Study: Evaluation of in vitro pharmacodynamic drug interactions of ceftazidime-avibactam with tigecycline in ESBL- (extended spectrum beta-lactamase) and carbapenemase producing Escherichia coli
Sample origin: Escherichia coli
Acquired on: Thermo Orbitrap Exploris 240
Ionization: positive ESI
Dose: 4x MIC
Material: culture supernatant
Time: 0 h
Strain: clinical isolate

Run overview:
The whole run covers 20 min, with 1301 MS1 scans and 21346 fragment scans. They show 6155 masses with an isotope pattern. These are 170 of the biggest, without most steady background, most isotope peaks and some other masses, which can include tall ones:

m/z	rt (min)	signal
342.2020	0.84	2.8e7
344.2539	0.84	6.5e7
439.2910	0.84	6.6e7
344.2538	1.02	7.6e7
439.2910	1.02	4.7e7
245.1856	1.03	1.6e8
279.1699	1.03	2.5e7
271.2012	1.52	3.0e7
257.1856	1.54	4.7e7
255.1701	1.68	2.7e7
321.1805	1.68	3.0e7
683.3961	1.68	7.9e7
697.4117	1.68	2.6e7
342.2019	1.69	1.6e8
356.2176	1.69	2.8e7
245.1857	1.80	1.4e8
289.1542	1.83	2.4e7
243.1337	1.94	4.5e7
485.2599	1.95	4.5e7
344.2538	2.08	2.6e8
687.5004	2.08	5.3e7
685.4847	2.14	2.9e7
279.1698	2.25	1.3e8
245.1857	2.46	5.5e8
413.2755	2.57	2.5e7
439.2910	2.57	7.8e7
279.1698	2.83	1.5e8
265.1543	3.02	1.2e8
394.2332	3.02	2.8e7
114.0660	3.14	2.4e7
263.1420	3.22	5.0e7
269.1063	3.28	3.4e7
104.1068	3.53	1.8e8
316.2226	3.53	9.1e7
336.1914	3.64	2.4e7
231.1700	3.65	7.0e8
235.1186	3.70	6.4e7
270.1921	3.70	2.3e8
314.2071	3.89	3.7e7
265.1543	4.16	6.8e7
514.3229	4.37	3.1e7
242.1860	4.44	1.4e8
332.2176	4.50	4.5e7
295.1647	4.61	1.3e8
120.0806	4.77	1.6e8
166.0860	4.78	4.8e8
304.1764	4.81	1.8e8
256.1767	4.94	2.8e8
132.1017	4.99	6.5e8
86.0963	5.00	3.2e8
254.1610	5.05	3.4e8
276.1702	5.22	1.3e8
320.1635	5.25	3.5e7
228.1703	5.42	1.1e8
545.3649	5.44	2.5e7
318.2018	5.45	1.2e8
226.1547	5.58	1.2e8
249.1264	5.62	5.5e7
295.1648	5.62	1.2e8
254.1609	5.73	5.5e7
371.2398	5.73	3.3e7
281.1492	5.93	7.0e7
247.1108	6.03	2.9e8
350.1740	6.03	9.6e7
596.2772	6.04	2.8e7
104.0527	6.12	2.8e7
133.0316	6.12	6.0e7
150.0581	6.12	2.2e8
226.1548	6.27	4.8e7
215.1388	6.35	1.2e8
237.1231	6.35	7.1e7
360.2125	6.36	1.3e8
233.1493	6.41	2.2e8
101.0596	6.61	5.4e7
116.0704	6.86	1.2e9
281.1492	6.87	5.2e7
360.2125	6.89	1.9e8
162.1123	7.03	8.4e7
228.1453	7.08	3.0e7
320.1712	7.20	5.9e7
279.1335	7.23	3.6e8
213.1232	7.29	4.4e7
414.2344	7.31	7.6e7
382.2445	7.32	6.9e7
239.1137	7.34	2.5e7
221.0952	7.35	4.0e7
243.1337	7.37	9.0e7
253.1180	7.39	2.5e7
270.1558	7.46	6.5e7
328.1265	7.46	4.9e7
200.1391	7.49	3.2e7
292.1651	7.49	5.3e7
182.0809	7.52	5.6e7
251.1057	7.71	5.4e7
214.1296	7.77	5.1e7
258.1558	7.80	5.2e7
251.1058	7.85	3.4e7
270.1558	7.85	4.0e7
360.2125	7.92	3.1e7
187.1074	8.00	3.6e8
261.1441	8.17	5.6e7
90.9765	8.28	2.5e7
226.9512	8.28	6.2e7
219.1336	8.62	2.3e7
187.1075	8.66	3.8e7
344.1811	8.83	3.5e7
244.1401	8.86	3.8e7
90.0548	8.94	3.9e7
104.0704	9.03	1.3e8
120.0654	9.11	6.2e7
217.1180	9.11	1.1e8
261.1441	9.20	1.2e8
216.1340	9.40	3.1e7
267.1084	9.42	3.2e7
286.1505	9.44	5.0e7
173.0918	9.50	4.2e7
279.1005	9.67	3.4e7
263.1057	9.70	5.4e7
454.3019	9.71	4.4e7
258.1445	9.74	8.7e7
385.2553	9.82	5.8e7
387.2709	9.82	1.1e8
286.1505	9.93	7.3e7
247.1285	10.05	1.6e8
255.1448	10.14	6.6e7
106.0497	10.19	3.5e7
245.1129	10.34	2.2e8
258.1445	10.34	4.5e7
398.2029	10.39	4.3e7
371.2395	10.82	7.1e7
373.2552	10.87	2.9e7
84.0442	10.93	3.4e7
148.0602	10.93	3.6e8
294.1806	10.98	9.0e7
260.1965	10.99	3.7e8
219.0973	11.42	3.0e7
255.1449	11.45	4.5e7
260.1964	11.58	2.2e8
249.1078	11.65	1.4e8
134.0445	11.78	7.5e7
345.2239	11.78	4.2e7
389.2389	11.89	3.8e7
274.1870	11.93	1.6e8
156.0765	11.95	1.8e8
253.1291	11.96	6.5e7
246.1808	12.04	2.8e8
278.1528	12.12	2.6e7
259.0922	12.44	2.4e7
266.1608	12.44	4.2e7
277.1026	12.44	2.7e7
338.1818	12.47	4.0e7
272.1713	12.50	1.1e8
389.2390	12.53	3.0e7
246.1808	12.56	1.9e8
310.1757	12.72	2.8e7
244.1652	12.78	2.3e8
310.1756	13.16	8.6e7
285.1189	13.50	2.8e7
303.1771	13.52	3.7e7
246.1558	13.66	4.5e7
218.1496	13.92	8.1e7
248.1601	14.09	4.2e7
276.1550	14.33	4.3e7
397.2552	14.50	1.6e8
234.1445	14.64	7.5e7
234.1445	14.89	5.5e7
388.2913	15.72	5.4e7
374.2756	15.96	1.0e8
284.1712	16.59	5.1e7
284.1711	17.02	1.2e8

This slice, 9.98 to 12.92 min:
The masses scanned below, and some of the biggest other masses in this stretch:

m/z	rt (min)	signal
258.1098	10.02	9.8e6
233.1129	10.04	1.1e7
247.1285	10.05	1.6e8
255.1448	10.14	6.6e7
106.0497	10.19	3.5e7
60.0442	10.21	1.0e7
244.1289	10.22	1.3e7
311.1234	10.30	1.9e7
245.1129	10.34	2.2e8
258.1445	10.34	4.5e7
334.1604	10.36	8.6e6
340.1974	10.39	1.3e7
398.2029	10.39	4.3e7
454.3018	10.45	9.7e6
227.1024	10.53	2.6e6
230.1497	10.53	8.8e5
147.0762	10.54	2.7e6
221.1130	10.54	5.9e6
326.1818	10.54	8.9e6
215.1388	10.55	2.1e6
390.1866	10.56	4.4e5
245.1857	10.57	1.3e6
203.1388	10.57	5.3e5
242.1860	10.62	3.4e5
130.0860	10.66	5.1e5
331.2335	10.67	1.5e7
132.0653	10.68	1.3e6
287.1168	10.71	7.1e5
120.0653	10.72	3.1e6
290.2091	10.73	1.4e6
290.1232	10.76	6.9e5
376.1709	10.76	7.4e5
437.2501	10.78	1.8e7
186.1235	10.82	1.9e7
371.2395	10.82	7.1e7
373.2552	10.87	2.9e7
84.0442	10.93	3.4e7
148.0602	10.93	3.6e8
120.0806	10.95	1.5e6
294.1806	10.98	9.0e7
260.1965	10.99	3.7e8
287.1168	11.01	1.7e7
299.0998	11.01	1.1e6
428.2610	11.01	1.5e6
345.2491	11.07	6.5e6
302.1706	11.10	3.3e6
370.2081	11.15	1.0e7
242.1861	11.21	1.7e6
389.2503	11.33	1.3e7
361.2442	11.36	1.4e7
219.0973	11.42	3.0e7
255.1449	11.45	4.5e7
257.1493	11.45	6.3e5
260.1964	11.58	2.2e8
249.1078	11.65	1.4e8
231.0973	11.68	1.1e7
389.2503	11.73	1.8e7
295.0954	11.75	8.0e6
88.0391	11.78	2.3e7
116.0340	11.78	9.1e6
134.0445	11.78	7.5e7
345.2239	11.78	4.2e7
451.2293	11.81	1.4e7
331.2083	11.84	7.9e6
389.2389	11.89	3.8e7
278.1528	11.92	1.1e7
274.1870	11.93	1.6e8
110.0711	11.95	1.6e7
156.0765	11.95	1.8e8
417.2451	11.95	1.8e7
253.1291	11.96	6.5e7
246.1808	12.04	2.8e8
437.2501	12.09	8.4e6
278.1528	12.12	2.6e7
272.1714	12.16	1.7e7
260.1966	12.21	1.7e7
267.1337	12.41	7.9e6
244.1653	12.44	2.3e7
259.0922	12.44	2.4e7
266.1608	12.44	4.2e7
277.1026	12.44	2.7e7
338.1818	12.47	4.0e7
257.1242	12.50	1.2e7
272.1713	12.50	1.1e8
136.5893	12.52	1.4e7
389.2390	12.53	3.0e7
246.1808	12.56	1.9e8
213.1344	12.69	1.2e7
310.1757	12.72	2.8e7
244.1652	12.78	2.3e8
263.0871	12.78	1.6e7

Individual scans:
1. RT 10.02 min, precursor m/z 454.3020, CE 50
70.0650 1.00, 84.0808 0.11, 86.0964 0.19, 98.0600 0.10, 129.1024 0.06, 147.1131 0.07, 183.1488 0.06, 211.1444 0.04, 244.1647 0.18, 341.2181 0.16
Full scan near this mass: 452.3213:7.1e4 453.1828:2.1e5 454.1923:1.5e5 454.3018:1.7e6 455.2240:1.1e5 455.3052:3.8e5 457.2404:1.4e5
Ion C22H40N5O5+, likely [M+H]+ of C22H39N5O5; structure open. Likely class: Polypeptides.
Chance of each structure for C22H39N5O5 [M+H]+:
CCC(C)C(N)C(=O)N1CCCC1C(=O)N1CCCC1C(=O)NC(CCCCN)C(=O)O (in silico), p=0.20
other, p=0.80
Annotated peaks:
m/z 341.2181 C16H29N4O4+ loss of C6H11NO
m/z 244.1647 C11H22N3O3+
m/z 211.1444 C11H19N2O2+
m/z 183.1488 C10H19N2O+
m/z 147.1131 C6H15N2O2+
m/z 129.1024 C6H13N2O+
m/z 98.0600 C5H8NO+
m/z 86.0964 C5H12N+
m/z 84.0808 C5H10N+
m/z 70.0650 C4H8N+

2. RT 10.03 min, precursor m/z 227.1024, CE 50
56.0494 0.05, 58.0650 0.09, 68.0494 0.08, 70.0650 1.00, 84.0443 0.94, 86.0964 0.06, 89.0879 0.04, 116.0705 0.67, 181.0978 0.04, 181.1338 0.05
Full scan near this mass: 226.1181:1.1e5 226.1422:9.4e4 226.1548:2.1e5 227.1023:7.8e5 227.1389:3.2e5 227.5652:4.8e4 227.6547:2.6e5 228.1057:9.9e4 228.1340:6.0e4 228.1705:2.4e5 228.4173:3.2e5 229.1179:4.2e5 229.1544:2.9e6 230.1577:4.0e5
[M+H]+ of PyroGlu-Pro (C10H14N2O4); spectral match. O=C1CCC(C(=O)N2CCCC2C(=O)O)N1. (Organic acids and derivatives > Carboxylic acids and derivatives).
Annotated peaks:
m/z 181.0978 C9H13N2O2+ loss of CH2O2
m/z 116.0705 C5H10NO2+ loss of C5H5NO2
m/z 84.0443 C4H6NO+ loss of C6H9NO3
m/z 70.0650 C4H8N+ pyrrolinium (proline/pyrrolidine immonium)
m/z 56.0494 C3H6N+ loss of C7H9NO4

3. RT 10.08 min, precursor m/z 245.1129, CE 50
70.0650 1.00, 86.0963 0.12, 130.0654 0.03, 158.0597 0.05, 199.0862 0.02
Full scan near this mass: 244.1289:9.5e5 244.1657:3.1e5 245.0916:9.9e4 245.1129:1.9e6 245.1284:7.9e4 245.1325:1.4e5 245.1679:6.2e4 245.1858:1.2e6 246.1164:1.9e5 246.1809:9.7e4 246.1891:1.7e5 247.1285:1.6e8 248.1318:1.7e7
The ion is C10H17N2O5+. Likely class: Carboxylic acids and derivatives. May be an in-source fragment.
Annotated peaks:
m/z 86.0963 C5H12N+ loss of C5H5NO5
m/z 70.0650 C4H8N+ loss of C6H9NO5

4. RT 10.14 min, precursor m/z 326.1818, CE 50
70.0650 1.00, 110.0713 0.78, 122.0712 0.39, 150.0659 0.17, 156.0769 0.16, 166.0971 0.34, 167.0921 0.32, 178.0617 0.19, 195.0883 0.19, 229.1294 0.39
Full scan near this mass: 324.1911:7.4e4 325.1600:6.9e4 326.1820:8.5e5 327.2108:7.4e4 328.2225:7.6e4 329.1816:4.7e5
Ion C14H24N5O4+, likely [M+H]+ of C14H23N5O4; structure open. Likely class: Polypeptides.
Chance of each structure for C14H23N5O4 [M+H]+:
CC(C)CC(NC(=O)C(Cc1cnc[nH]1)NC(=O)CN)C(=O)O, p=0.11
CCC(C)C(NC(=O)C(Cc1cnc[nH]1)NC(=O)CN)C(=O)O, p=0.07
other, p=0.82
Annotated peaks:
m/z 229.1294 C9H17N4O3+ loss of C5H7NO
m/z 195.0883 C8H11N4O2+ loss of C6H13NO2
m/z 178.0617 C8H8N3O2+ loss of C6H16N2O2
m/z 167.0921 C7H11N4O+ loss of C7H13NO3
m/z 166.0971 C8H12N3O+ loss of C6H12N2O3
m/z 156.0769 C6H10N3O2+ loss of C8H14N2O2
m/z 150.0659 C7H8N3O+ loss of C7H16N2O3
m/z 122.0712 C6H8N3+
m/z 110.0713 C5H8N3+
m/z 70.0650 C4H8N+

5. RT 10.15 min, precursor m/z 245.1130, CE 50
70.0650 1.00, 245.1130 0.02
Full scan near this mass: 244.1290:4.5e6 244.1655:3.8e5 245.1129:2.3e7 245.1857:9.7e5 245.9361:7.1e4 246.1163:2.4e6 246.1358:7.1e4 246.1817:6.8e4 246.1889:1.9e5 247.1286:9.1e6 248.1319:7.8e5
Tentative composition C10H17N2O5+. Likely class: Carboxylic acids and derivatives. May be an in-source fragment.
Annotated peaks:
m/z 245.1130 precursor
m/z 70.0650 C4H8N+ loss of C6H9NO5

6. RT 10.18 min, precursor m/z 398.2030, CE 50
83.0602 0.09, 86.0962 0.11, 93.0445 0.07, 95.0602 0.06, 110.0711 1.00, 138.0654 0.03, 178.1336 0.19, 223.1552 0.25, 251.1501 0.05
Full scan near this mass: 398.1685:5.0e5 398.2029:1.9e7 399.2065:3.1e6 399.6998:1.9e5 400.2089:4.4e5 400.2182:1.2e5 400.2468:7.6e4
Tentatively CCC(C)C(NC(=O)C(N)Cc1cnc[nH]1)C(=O)NC(CCC(=O)O)C(=O)O or a related isomer (C17H27N5O6, [M+H]+).
Chance of each structure for C17H27N5O6 [M+H]+:
CCC(C)C(NC(=O)C(N)Cc1cnc[nH]1)C(=O)NC(CCC(=O)O)C(=O)O, p=0.40
CC(C)CC(NC(=O)C(N)Cc1cnc[nH]1)C(=O)NC(CCC(=O)O)C(=O)O, p=0.08
other, p=0.52
Annotated peaks:
m/z 251.1501 C12H19N4O2+ loss of C5H9NO4
m/z 223.1552 C11H19N4O+ loss of C6H9NO5
m/z 178.1336 C10H16N3+
m/z 110.0711 C5H8N3+
m/z 95.0602 C5H7N2+
m/z 93.0445 C5H5N2+
m/z 86.0962 C5H12N+
m/z 83.0602 C4H7N2+

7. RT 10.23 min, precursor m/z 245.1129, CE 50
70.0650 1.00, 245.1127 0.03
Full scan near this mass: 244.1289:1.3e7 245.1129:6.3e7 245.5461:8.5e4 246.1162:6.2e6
The ion is C10H17N2O5+. This scan alone may not settle the call.
Chance of each structure for C10H16N2O5 [M+H]+:
Prolylglutamic acid, O=C(O)CCC(NC(=O)C1CCCN1)C(=O)O, p=0.30
other, p=0.70
Annotated peaks:
m/z 245.1127 precursor
m/z 70.0650 C4H8N+ loss of C6H9NO5

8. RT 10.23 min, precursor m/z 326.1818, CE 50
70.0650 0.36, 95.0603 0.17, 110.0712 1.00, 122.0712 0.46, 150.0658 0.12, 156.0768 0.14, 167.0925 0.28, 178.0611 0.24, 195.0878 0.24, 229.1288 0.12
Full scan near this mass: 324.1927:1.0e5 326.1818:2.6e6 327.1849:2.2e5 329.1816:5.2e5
Ion C14H24N5O4+, likely [M+H]+ of C14H23N5O4; structure open. Likely class: Polypeptides.
Chance of each structure for C14H23N5O4 [M+H]+:
CC(C)CC(NC(=O)C(Cc1cnc[nH]1)NC(=O)CN)C(=O)O, p=0.11
CCC(C)C(NC(=O)C(Cc1cnc[nH]1)NC(=O)CN)C(=O)O, p=0.07
other, p=0.82
Annotated peaks:
m/z 229.1288 C9H17N4O3+ loss of C5H7NO
m/z 195.0878 C8H11N4O2+ loss of C6H13NO2
m/z 178.0611 C8H8N3O2+ loss of C6H16N2O2
m/z 167.0925 C7H11N4O+ loss of C7H13NO3
m/z 156.0768 C6H10N3O2+ loss of C8H14N2O2
m/z 150.0658 C7H8N3O+ loss of C7H16N2O3
m/z 122.0712 C6H8N3+
m/z 110.0712 C5H8N3+
m/z 95.0603 C5H7N2+
m/z 70.0650 C4H8N+

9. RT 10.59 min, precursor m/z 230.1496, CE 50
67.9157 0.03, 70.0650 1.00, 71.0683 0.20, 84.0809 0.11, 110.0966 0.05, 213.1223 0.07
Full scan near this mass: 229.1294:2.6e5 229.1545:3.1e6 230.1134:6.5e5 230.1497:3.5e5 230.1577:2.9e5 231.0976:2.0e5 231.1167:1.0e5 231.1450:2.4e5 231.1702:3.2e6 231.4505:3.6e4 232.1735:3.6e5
Ion C10H20N3O3+, likely [M+H]+ of C10H19N3O3; structure open. Likely class: Carboxylic acids and derivatives. The spectrum may be mixed.
Annotated peaks:
m/z 213.1223 C10H17N2O3+ loss of NH3
m/z 110.0966 C7H12N+ loss of C3H8N2O3
m/z 84.0809 C5H10N+ loss of C5H10N2O3
m/z 70.0650 C4H8N+ loss of C6H12N2O3

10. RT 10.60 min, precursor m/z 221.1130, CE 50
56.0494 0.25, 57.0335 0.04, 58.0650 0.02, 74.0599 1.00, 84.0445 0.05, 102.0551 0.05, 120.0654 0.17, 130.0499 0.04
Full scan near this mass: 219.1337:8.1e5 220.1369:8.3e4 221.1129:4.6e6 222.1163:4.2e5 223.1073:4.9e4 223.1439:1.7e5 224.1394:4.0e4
Tentatively threonyl-threonine, CC(O)C(N)C(=O)NC(C(=O)O)C(C)O or a related isomer (C8H16N2O5, [M+H]+). Likely class: Carboxylic acids and derivatives.
Annotated peaks:
m/z 130.0499 C5H8NO3+ loss of C3H9NO2
m/z 120.0654 C4H10NO3+ loss of C4H7NO2
m/z 102.0551 C4H8NO2+ loss of C4H9NO3
m/z 84.0445 C4H6NO+ loss of C4H11NO4
m/z 74.0599 C3H8NO+ loss of C5H9NO4
m/z 57.0335 C3H5O+ loss of C5H12N2O4
m/z 56.0494 C3H6N+ loss of C5H11NO5

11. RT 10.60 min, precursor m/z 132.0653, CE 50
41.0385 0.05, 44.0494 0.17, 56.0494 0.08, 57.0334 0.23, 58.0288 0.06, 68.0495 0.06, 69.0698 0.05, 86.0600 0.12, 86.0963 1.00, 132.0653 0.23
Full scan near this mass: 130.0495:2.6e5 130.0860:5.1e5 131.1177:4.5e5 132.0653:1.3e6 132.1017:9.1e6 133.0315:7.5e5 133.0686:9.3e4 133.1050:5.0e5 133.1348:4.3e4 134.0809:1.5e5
The ion is C5H10NO3+. Much of the strong signal is not assigned to this ion. The spectrum may be mixed.

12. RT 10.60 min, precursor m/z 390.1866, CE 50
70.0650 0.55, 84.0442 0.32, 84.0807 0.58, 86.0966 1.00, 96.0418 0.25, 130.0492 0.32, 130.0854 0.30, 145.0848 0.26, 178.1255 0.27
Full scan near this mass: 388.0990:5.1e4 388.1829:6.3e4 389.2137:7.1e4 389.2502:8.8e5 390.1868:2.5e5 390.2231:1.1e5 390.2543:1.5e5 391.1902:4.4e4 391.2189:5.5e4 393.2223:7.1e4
Ion C16H28N3O8+, likely [M+H]+ of C16H27N3O8; structure open. This scan alone may not settle the call. The spectrum may be mixed.
Chance of each structure for C16H27N3O8 [M+H]+:
Leu-Glu-Glu, CC(C)CC(N)C(=O)NC(CCC(=O)O)C(=O)NC(CCC(=O)O)C(=O)O, p=0.15
Ile-Glu-Glu, CCC(C)C(N)C(=O)NC(CCC(=O)O)C(=O)NC(CCC(=O)O)C(=O)O, p=0.07
other, p=0.78
Annotated peaks:
m/z 130.0854 C6H12NO2+
m/z 130.0492 C5H8NO3+
m/z 86.0966 C5H12N+
m/z 84.0807 C5H10N+
m/z 84.0442 C4H6NO+
m/z 70.0650 C4H8N+

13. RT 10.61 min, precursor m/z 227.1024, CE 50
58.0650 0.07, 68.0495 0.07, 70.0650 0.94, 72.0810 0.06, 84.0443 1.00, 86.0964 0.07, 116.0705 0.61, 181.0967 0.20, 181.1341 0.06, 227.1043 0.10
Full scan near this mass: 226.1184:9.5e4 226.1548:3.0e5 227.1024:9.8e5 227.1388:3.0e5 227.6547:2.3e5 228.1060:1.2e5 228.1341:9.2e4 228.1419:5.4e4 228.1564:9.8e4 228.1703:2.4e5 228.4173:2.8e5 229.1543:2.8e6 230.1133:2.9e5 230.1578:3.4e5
Likely PyroGlu-Pro, O=C1CCC(C(=O)N2CCCC2C(=O)O)N1 or a close isomer (C10H14N2O4, [M+H]+).
Chance of each structure:
PyroGlu-Pro, O=C1CCC(C(=O)N2CCCC2C(=O)O)N1 as [M+H]+, p=0.41
Glu-Pro, NC(CCC(=O)O)C(=O)N1CCCC1C(=O)O as [M+H-H2O]+, p=0.06
other, p=0.53
Annotated peaks:
m/z 227.1043 precursor
m/z 181.0967 C9H13N2O2+ loss of CH2O2
m/z 116.0705 C5H10NO2+ loss of C5H5NO2
m/z 86.0964 C5H12N+ loss of C5H3NO4
m/z 84.0443 C4H6NO+ loss of C6H9NO3
m/z 72.0810 C4H10N+ loss of C6H5NO4
m/z 70.0650 C4H8N+ loss of C6H7NO4
m/z 68.0495 C4H6N+ loss of C6H9NO4
m/z 58.0650 C3H8N+ loss of C7H7NO4

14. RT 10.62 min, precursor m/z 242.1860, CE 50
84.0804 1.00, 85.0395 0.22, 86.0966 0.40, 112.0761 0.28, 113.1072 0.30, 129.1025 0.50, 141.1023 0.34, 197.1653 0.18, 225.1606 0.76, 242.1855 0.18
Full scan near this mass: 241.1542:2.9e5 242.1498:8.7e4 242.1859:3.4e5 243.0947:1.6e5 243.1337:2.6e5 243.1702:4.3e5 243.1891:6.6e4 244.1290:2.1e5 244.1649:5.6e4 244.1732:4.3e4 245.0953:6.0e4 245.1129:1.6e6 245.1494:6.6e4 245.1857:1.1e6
Ion C12H24N3O2+, likely [M+H]+ of C12H23N3O2; structure open.
Chance of each structure for C12H23N3O2 [M+H]+:
3-(4-aminobutyl)-6-(2-methylpropyl)piperazine-2,5-dione, CC(C)CC1NC(=O)C(CCCCN)NC1=O, p=0.24
3-(4-aminobutyl)-6-[(2S)-butan-2-yl]piperazine-2,5-dione, CCC(C)C1NC(=O)C(CCCCN)NC1=O (in silico), p=0.04
other, p=0.72
Annotated peaks:
m/z 242.1855 precursor
m/z 197.1653 C11H21N2O+ loss of CH3NO
m/z 141.1023 C7H13N2O+ loss of C5H11NO
m/z 129.1025 C6H13N2O+ loss of C6H11NO
m/z 113.1072 C6H13N2+ loss of C6H11NO2
m/z 112.0761 C6H10NO+ loss of C6H14N2O
m/z 86.0966 C5H12N+ loss of C7H12N2O2
m/z 85.0395 C3H5N2O+ loss of C9H19NO
m/z 84.0804 C5H10N+ loss of C7H14N2O2

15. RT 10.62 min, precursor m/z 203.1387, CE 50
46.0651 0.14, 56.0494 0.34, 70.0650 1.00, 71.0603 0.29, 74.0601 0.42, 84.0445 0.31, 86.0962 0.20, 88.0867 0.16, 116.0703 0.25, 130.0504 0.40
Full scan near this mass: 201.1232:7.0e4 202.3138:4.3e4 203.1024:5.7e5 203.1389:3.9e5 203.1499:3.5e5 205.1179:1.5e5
Ion C9H19N2O3+, likely [M+H]+ of C9H18N2O3; structure open. Likely class: Carboxylic acids and derivatives. The spectrum may be mixed.
Annotated peaks:
m/z 130.0504 C5H8NO3+ loss of C4H11N
m/z 116.0703 C5H10NO2+ loss of C4H9NO
m/z 86.0962 C5H12N+ loss of C4H7NO3
m/z 84.0445 C4H6NO+ loss of C5H13NO2
m/z 74.0601 C3H8NO+ loss of C6H11NO2
m/z 71.0603 C3H7N2+ loss of C6H12O3
m/z 70.0650 C4H8N+ loss of C5H11NO3
m/z 56.0494 C3H6N+ loss of C6H13NO3
m/z 46.0651 C2H8N+ loss of C7H11NO3

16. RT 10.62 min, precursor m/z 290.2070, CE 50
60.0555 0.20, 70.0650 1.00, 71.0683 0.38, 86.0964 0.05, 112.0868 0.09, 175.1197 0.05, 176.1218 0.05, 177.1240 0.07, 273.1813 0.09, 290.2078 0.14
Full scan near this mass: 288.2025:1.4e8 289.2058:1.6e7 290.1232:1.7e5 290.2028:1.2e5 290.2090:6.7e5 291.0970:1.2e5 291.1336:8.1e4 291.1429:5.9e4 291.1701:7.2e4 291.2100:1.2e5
Tentative composition C13H28N3O4+.
Annotated peaks:
m/z 290.2078 precursor
m/z 273.1813 C13H25N2O4+ loss of NH3
m/z 177.1240 C7H17N2O3+ loss of C6H11NO
m/z 112.0868 C5H10N3+ loss of C8H18O4
m/z 86.0964 C5H12N+
m/z 70.0650 C4H8N+

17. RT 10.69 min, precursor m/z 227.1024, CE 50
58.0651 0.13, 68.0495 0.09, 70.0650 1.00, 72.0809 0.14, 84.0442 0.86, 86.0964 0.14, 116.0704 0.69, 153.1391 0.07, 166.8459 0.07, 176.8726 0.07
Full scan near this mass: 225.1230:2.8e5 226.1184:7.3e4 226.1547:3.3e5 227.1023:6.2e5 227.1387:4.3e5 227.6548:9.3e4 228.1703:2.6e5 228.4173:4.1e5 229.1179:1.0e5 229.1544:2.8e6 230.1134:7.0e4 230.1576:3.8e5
Likely PyroGlu-Pro, O=C1CCC(C(=O)N2CCCC2C(=O)O)N1 or a close isomer (C10H14N2O4, [M+H]+). Likely class: Carboxylic acids and derivatives.
Chance of each structure:
PyroGlu-Pro, O=C1CCC(C(=O)N2CCCC2C(=O)O)N1 as [M+H]+, p=0.40
Glu-Pro, NC(CCC(=O)O)C(=O)N1CCCC1C(=O)O as [M+H-H2O]+, p=0.06
other, p=0.54
Annotated peaks:
m/z 116.0704 C5H10NO2+ loss of C5H5NO2
m/z 86.0964 C5H12N+ loss of C5H3NO4
m/z 84.0442 C4H6NO+ loss of C6H9NO3
m/z 72.0809 C4H10N+ loss of C6H5NO4
m/z 70.0650 C4H8N+ loss of C6H7NO4
m/z 68.0495 C4H6N+ loss of C6H9NO4
m/z 58.0651 C3H8N+ loss of C7H7NO4

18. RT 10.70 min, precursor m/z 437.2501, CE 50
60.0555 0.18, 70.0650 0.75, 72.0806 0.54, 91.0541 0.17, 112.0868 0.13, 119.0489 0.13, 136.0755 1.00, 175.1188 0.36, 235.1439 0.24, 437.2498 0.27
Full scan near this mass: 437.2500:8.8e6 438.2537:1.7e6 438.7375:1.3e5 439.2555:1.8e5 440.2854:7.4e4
Tentatively Tyr-Val-Arg, CC(C)C(NC(=O)C(N)Cc1ccc(O)cc1)C(=O)NC(CCCN=C(N)N)C(=O)O or a related isomer (C20H32N6O5, [M+H]+). Likely class: Polypeptides.
Chance of each structure for C20H32N6O5 [M+H]+:
Tyr-Val-Arg, CC(C)C(NC(=O)C(N)Cc1ccc(O)cc1)C(=O)NC(CCCN=C(N)N)C(=O)O, p=0.24
other, p=0.76
Annotated peaks:
m/z 437.2498 precursor
m/z 235.1439 C13H19N2O2+
m/z 175.1188 C6H15N4O2+
m/z 136.0755 C8H10NO+
m/z 119.0489 C8H7O+
m/z 112.0868 C5H10N3+
m/z 91.0541 C7H7+
m/z 72.0806 C4H10N+
m/z 70.0650 C4H8N+

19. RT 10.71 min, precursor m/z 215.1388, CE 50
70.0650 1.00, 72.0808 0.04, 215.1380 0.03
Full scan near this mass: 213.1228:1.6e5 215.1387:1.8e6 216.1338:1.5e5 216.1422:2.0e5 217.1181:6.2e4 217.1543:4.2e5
Likely H-Pro-Val-OH, CC(C)C(NC(=O)C1CCCN1)C(=O)O or a close isomer (C10H18N2O3, [M+H]+).
Annotated peaks:
m/z 215.1380 precursor
m/z 70.0650 C4H8N+ loss of C6H11NO3

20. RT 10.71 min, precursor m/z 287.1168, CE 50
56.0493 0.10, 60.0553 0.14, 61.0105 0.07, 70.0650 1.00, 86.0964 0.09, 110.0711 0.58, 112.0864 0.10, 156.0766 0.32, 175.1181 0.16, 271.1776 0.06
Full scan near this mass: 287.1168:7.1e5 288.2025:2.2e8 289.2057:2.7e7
Tentatively methionylhistidine, CSCCC(N)C(=O)NC(Cc1cnc[nH]1)C(=O)O or a related isomer (C11H18N4O3S, [M+H]+).
Annotated peaks:
m/z 175.1181 C6H15N4O2+ loss of C5H4OS
m/z 156.0766 C6H10N3O2+ loss of C5H9NOS
m/z 112.0864 C5H10N3+ loss of C6H9NO3S
m/z 110.0711 C5H8N3+ loss of C6H11NO3S
m/z 86.0964 C5H12N+
m/z 70.0650 C4H8N+
m/z 61.0105 C2H5S+
m/z 56.0493 C3H6N+

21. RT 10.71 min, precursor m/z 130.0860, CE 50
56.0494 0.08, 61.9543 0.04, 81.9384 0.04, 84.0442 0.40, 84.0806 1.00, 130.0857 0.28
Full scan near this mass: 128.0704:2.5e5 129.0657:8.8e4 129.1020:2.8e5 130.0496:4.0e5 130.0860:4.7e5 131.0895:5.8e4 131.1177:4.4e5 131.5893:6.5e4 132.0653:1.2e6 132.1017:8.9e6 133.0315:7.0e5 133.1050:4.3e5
Tentatively Pipecolic acid, O=C(O)C1CCCCN1 (C6H11NO2, [M+H]+). Likely class: Carboxylic acids and derivatives.
Chance of each structure for C6H11NO2 [M+H]+:
Pipecolic acid, O=C(O)C1CCCCN1, p=0.70
other, p=0.30
Annotated peaks:
m/z 130.0857 precursor
m/z 84.0806 C5H10N+ loss of CH2O2
m/z 84.0442 C4H6NO+ loss of C2H6O
m/z 56.0494 C3H6N+ loss of C3H6O2

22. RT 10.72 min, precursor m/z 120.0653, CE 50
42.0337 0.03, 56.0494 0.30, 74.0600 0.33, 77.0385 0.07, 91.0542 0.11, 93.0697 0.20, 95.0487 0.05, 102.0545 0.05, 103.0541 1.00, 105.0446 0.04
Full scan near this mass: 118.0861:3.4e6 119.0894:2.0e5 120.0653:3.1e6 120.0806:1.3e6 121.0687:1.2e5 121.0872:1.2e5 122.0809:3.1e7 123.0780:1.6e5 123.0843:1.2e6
The ion is C4H10NO3+.

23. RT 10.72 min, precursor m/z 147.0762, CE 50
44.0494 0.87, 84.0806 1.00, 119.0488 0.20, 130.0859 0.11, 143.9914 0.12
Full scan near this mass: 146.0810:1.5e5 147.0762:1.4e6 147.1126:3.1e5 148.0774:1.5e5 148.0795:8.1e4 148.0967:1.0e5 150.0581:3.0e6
Ion C5H11N2O3+, likely [M+H]+ of C5H10N2O3; structure open.

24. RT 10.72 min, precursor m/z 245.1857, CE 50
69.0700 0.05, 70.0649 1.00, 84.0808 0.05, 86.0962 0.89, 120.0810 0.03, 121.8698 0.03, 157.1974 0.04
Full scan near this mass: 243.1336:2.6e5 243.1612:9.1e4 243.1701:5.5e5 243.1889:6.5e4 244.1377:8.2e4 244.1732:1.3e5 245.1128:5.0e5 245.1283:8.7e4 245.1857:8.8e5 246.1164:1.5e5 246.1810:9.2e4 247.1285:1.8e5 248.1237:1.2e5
Tentatively H-Leu-Ile-OH, CCC(C)C(NC(=O)C(N)CC(C)C)C(=O)O or a related isomer (C12H24N2O3, [M+H]+). Likely class: Carboxylic acids and derivatives.
Annotated peaks:
m/z 86.0962 C5H12N+ loss of C7H13NO3
m/z 84.0808 C5H10N+ loss of C7H15NO3
m/z 70.0649 C4H8N+ loss of C8H17NO3
m/z 69.0700 C5H9+ loss of C7H16N2O3

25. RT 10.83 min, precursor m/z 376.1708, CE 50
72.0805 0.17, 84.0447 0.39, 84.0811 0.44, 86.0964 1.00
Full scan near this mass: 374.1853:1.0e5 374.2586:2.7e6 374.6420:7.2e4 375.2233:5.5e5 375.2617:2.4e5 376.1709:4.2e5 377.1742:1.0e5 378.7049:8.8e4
Ion C15H26N3O8+, likely [M+H]+ of C15H25N3O8; structure open. This scan alone may not settle the call.
Annotated peaks:
m/z 86.0964 C5H12N+
m/z 84.0811 C5H10N+
m/z 84.0447 C4H6NO+
m/z 72.0805 C4H10N+

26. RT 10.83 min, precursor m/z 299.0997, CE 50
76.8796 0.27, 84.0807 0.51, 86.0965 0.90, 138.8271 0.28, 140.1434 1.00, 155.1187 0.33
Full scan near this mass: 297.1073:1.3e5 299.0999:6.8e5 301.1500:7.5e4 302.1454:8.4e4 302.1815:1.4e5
Ion C9H20N2O7P+, likely [M+H]+ of C9H19N2O7P; structure open. This scan alone may not settle the call.
Chance of each structure for C9H19N2O7P [M+H]+:
CC(C)CC(NC(=O)C(N)COP(=O)(O)O)C(=O)O (in silico), p=0.08
CC(C)CC(N)C(=O)NC(COP(=O)(O)O)C(=O)O (in silico), p=0.03
other, p=0.89
Annotated peaks:
m/z 155.1187 C8H15N2O+ loss of CH5O6P
m/z 140.1434 C9H18N+ loss of H2NO7P
m/z 86.0965 C5H12N+
m/z 84.0807 C5H10N+

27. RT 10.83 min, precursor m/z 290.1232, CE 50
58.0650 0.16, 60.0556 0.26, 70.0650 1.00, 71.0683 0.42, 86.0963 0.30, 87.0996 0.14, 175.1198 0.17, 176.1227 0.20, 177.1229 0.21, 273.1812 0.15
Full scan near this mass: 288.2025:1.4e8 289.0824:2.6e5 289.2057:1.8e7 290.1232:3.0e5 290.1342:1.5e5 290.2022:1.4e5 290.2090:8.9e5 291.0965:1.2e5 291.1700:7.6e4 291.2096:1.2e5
Ion C12H20NO7+, likely [M+H]+ of C12H19NO7; structure open. The spectrum may be mixed.
Annotated peaks:
m/z 86.0963 C5H12N+
m/z 70.0650 C4H8N+
m/z 58.0650 C3H8N+

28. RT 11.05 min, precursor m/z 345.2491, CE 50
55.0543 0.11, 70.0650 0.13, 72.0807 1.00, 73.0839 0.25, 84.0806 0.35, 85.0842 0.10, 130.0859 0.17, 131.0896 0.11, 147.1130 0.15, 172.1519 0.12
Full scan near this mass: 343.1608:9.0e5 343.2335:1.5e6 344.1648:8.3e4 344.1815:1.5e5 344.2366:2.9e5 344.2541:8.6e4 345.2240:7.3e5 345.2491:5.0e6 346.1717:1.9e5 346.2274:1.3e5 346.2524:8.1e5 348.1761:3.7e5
Ion C16H33N4O4+, likely [M+H]+ of C16H32N4O4; structure open. Likely class: Polypeptides.
Chance of each structure for C16H32N4O4 [M+H]+:
valylvalyllysine, CC(C)C(N)C(=O)NC(C(=O)NC(CCCCN)C(=O)O)C(C)C, p=0.48
other, p=0.52
Annotated peaks:
m/z 147.1130 C6H15N2O2+ loss of C10H18N2O2
m/z 130.0859 C6H12NO2+
m/z 84.0806 C5H10N+
m/z 72.0807 C4H10N+
m/z 70.0650 C4H8N+
m/z 55.0543 C4H7+

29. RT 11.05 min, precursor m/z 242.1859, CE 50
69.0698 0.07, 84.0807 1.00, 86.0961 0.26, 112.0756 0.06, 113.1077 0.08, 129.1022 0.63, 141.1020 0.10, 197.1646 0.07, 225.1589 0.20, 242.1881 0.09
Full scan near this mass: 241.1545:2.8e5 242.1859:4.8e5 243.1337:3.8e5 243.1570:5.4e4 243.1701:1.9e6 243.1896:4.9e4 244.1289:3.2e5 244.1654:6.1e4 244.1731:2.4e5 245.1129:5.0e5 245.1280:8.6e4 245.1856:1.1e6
Ion C12H24N3O2+, likely [M+H]+ of C12H23N3O2; structure open.
Chance of each structure for C12H23N3O2 [M+H]+:
3-(4-aminobutyl)-6-(2-methylpropyl)piperazine-2,5-dione, CC(C)CC1NC(=O)C(CCCCN)NC1=O, p=0.24
3-(4-aminobutyl)-6-[(2S)-butan-2-yl]piperazine-2,5-dione, CCC(C)C1NC(=O)C(CCCCN)NC1=O (in silico), p=0.04
other, p=0.72
Annotated peaks:
m/z 242.1881 precursor
m/z 225.1589 C12H21N2O2+ loss of NH3
m/z 197.1646 C11H21N2O+ loss of CH3NO
m/z 141.1020 C7H13N2O+ loss of C5H11NO
m/z 129.1022 C6H13N2O+ loss of C6H11NO
m/z 113.1077 C6H13N2+ loss of C6H11NO2
m/z 112.0756 C6H10NO+ loss of C6H14N2O
m/z 86.0961 C5H12N+ loss of C7H12N2O2
m/z 84.0807 C5H10N+ loss of C7H14N2O2
m/z 69.0698 C5H9+ loss of C7H15N3O2

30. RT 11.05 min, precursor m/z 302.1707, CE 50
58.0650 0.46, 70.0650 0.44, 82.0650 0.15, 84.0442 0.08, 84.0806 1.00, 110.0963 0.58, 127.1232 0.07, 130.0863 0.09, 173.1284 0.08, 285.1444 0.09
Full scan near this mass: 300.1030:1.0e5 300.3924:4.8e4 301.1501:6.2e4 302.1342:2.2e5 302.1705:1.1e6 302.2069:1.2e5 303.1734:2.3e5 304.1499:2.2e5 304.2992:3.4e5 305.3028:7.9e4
Ion C13H24N3O5+, likely [M+H]+ of C13H23N3O5; structure open. Likely class: Carboxylic acids and derivatives.
Annotated peaks:
m/z 285.1444 C13H21N2O5+ loss of NH3
m/z 173.1284 C8H17N2O2+ loss of C5H7NO3
m/z 130.0863 C6H12NO2+ loss of C7H12N2O3
m/z 127.1232 C7H15N2+ loss of C6H9NO5
m/z 110.0963 C7H12N+ loss of C6H12N2O5
m/z 84.0806 C5H10N+
m/z 84.0442 C4H6NO+
m/z 82.0650 C5H8N+
m/z 70.0650 C4H8N+
m/z 58.0650 C3H8N+

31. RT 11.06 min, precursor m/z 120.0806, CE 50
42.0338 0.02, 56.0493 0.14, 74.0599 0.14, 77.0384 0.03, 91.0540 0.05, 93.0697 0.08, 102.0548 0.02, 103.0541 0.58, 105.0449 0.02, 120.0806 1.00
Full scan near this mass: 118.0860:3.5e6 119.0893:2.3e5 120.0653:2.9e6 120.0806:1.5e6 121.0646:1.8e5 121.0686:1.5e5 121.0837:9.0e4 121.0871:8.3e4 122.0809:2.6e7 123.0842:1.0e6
The ion is C8H10N+. May be an in-source fragment.
Annotated peaks:
m/z 120.0806 precursor
m/z 103.0541 C8H7+ loss of NH3
m/z 93.0697 C7H9+ loss of HCN
m/z 91.0540 C7H7+ loss of CH3N
m/z 77.0384 C6H5+ loss of C2H5N
m/z 56.0493 C3H6N+ loss of C5H4

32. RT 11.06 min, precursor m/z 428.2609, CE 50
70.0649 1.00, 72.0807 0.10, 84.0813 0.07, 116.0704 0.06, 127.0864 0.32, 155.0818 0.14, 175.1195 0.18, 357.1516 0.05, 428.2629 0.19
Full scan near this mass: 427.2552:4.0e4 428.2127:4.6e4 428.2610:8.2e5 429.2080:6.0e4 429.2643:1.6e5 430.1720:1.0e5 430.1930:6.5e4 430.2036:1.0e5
Ion C18H34N7O5+, likely [M+H]+ of C18H33N7O5; structure open. Likely class: Polypeptides.
Chance of each structure for C18H33N7O5 [M+H]+:
CC(C)C(NC(=O)C(CCCN=C(N)N)NC(=O)C1CCCN1C(=O)CN)C(=O)O, p=0.10
CC(C)C(NC(=O)C1CCCN1C(=O)CN)C(=O)NC(CCCNC(=N)N)C(=O)O (in silico), p=0.04
other, p=0.86
Annotated peaks:
m/z 428.2629 precursor
m/z 175.1195 C6H15N4O2+
m/z 155.0818 C7H11N2O2+
m/z 127.0864 C6H11N2O+
m/z 116.0704 C5H10NO2+
m/z 84.0813 C5H10N+
m/z 72.0807 C4H10N+
m/z 70.0649 C4H8N+

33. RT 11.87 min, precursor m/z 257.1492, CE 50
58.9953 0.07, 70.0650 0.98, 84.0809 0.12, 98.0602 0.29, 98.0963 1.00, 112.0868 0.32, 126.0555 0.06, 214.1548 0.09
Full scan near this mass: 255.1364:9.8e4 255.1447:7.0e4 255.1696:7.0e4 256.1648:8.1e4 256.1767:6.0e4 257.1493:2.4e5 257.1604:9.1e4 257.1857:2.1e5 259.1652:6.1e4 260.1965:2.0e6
Ion C12H21N2O4+, likely [M+H]+ of C12H20N2O4; structure open. Likely class: Carboxylic acids and derivatives. The spectrum may be mixed.
Chance of each structure for C12H20N2O4 [M+H]+:
CCC(C)C(NC(=O)C1CCCN1C=O)C(=O)O (in silico), p=0.08
CC(C)CC(NC(=O)C1CCCN1C=O)C(=O)O (in silico), p=0.07
other, p=0.85
Annotated peaks:
m/z 126.0555 C6H8NO2+ loss of C6H13NO2
m/z 98.0963 C6H12N+ loss of C6H9NO4
m/z 98.0602 C5H8NO+ loss of C7H13NO3
m/z 84.0809 C5H10N+ loss of C7H11NO4
m/z 70.0650 C4H8N+ loss of C8H13NO4

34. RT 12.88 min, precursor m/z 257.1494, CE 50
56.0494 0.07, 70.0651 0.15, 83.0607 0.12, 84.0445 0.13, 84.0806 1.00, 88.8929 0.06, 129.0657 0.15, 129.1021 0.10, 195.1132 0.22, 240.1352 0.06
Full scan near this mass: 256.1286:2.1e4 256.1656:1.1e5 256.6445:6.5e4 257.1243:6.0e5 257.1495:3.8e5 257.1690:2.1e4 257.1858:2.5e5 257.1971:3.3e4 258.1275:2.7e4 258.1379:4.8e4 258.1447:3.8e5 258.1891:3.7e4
Tentative composition C12H21N2O4+. The spectrum may be mixed.
Annotated peaks:
m/z 195.1132 C10H15N2O2+ loss of C2H6O2
m/z 129.1021 C6H13N2O+ loss of C6H8O3
m/z 129.0657 C5H9N2O2+ loss of C7H12O2
m/z 84.0806 C5H10N+ loss of C7H11NO4
m/z 84.0445 C4H6NO+ loss of C8H15NO3
m/z 83.0607 C4H7N2+ loss of C8H14O4
m/z 70.0651 C4H8N+ loss of C8H13NO4
m/z 56.0494 C3H6N+

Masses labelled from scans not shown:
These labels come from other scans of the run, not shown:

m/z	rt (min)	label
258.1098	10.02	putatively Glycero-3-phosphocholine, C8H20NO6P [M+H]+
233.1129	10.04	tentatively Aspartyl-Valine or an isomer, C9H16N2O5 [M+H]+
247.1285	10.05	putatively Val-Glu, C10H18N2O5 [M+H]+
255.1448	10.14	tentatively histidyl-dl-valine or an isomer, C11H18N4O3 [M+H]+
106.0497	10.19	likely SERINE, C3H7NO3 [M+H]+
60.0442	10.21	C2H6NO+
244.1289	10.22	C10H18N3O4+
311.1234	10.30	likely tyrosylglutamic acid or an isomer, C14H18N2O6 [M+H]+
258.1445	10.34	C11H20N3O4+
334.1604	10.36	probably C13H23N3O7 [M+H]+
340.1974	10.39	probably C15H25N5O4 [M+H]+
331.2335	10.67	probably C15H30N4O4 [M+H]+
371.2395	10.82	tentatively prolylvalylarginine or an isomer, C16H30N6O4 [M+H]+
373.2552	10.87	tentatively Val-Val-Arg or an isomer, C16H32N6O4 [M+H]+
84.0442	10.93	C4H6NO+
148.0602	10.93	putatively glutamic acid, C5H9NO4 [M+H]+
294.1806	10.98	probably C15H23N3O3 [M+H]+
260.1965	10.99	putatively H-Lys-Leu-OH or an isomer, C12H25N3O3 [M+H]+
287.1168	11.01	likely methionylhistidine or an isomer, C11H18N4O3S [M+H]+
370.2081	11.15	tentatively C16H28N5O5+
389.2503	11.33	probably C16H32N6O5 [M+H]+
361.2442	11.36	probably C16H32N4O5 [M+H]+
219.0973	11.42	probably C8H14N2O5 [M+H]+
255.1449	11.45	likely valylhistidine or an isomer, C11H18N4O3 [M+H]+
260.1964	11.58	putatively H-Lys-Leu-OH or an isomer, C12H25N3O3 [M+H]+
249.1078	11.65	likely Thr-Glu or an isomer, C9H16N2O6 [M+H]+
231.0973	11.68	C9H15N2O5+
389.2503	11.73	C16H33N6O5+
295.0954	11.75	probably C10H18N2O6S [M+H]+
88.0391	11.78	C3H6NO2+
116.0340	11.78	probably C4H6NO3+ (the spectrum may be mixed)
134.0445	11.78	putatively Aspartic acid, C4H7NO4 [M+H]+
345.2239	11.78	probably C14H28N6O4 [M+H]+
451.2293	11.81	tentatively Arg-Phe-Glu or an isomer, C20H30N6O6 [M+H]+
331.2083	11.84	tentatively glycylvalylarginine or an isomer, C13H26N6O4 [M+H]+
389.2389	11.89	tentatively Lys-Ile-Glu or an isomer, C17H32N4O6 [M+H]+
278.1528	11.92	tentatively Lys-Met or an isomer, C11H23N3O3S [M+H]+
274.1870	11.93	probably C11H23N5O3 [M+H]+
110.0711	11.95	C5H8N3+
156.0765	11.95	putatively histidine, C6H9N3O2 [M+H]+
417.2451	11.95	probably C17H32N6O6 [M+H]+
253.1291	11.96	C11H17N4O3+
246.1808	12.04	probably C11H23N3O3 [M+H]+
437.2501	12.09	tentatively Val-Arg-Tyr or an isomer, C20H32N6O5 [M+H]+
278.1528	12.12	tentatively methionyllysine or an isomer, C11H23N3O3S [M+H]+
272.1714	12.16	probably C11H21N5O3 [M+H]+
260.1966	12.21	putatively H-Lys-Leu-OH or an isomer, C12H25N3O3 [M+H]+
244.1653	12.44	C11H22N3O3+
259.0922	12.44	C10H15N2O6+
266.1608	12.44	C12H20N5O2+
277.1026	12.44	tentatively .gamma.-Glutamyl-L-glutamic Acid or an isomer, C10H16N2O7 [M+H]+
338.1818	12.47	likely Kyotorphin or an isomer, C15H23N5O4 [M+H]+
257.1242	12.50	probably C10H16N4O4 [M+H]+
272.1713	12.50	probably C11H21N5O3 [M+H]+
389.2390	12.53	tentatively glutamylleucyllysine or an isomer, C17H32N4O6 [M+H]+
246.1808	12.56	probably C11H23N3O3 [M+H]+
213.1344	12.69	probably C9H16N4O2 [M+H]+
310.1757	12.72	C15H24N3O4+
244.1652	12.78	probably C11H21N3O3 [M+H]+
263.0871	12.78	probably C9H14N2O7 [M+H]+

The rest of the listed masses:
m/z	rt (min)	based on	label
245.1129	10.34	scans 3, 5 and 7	C10H17N2O5+
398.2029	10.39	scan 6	tentatively CCC(C)C(NC(=O)C(N)Cc1cnc[nH]1)C(=O)NC(CCC(=O)O)C(=O)O or an isomer, C17H27N5O6 [M+H]+
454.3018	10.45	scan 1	probably C22H39N5O5 [M+H]+
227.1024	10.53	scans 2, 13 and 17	putatively PyroGlu-Pro, C10H14N2O4 [M+H]+
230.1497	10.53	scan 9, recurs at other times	probably C10H19N3O3 [M+H]+ (the spectrum may be mixed) (perhaps background, or a peak's tail)
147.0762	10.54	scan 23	probably C5H10N2O3 [M+H]+
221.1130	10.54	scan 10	tentatively threonyl-threonine or an isomer, C8H16N2O5 [M+H]+
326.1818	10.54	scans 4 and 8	probably C14H23N5O4 [M+H]+
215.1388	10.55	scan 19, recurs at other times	likely H-Pro-Val-OH or an isomer, C10H18N2O3 [M+H]+ (perhaps background, or a peak's tail)
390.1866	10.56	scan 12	probably C16H27N3O8 [M+H]+ (the spectrum may be mixed)
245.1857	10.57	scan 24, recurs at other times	tentatively H-Leu-Ile-OH or an isomer, C12H24N2O3 [M+H]+ (perhaps background, or a peak's tail)
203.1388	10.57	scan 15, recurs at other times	probably C9H18N2O3 [M+H]+ (the spectrum may be mixed) (perhaps background, or a peak's tail)
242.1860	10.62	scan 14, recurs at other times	probably C12H23N3O2 [M+H]+ (perhaps background, or a peak's tail)
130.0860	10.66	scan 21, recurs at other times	tentatively Pipecolic acid, C6H11NO2 [M+H]+ (perhaps background, or a peak's tail)
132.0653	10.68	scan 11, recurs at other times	probably C5H10NO3+ (the spectrum may be mixed) (perhaps background, or a peak's tail)
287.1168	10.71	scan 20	tentatively methionylhistidine or an isomer, C11H18N4O3S [M+H]+
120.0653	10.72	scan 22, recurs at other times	probably C4H10NO3+ (perhaps background, or a peak's tail)
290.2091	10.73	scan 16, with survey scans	probably an isotope peak of 288.2025, and not the ion that its scan alone suggests
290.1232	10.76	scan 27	probably C12H19NO7 [M+H]+ (the spectrum may be mixed)
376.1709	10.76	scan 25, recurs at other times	probably C15H25N3O8 [M+H]+ (perhaps background, or a peak's tail)
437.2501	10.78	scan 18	tentatively Tyr-Val-Arg or an isomer, C20H32N6O5 [M+H]+
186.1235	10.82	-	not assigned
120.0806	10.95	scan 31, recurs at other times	C8H10N+ (perhaps background, or a peak's tail)
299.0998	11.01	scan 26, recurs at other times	probably C9H19N2O7P [M+H]+ (perhaps background, or a peak's tail)
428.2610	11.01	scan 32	probably C18H33N7O5 [M+H]+
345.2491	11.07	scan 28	probably C16H32N4O4 [M+H]+
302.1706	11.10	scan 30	probably C13H23N3O5 [M+H]+
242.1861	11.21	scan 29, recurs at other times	probably C12H23N3O2 [M+H]+ (perhaps background, or a peak's tail)
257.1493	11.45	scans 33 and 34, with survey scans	probably an isotope peak of 255.1449, and not the ion that its scan alone suggests
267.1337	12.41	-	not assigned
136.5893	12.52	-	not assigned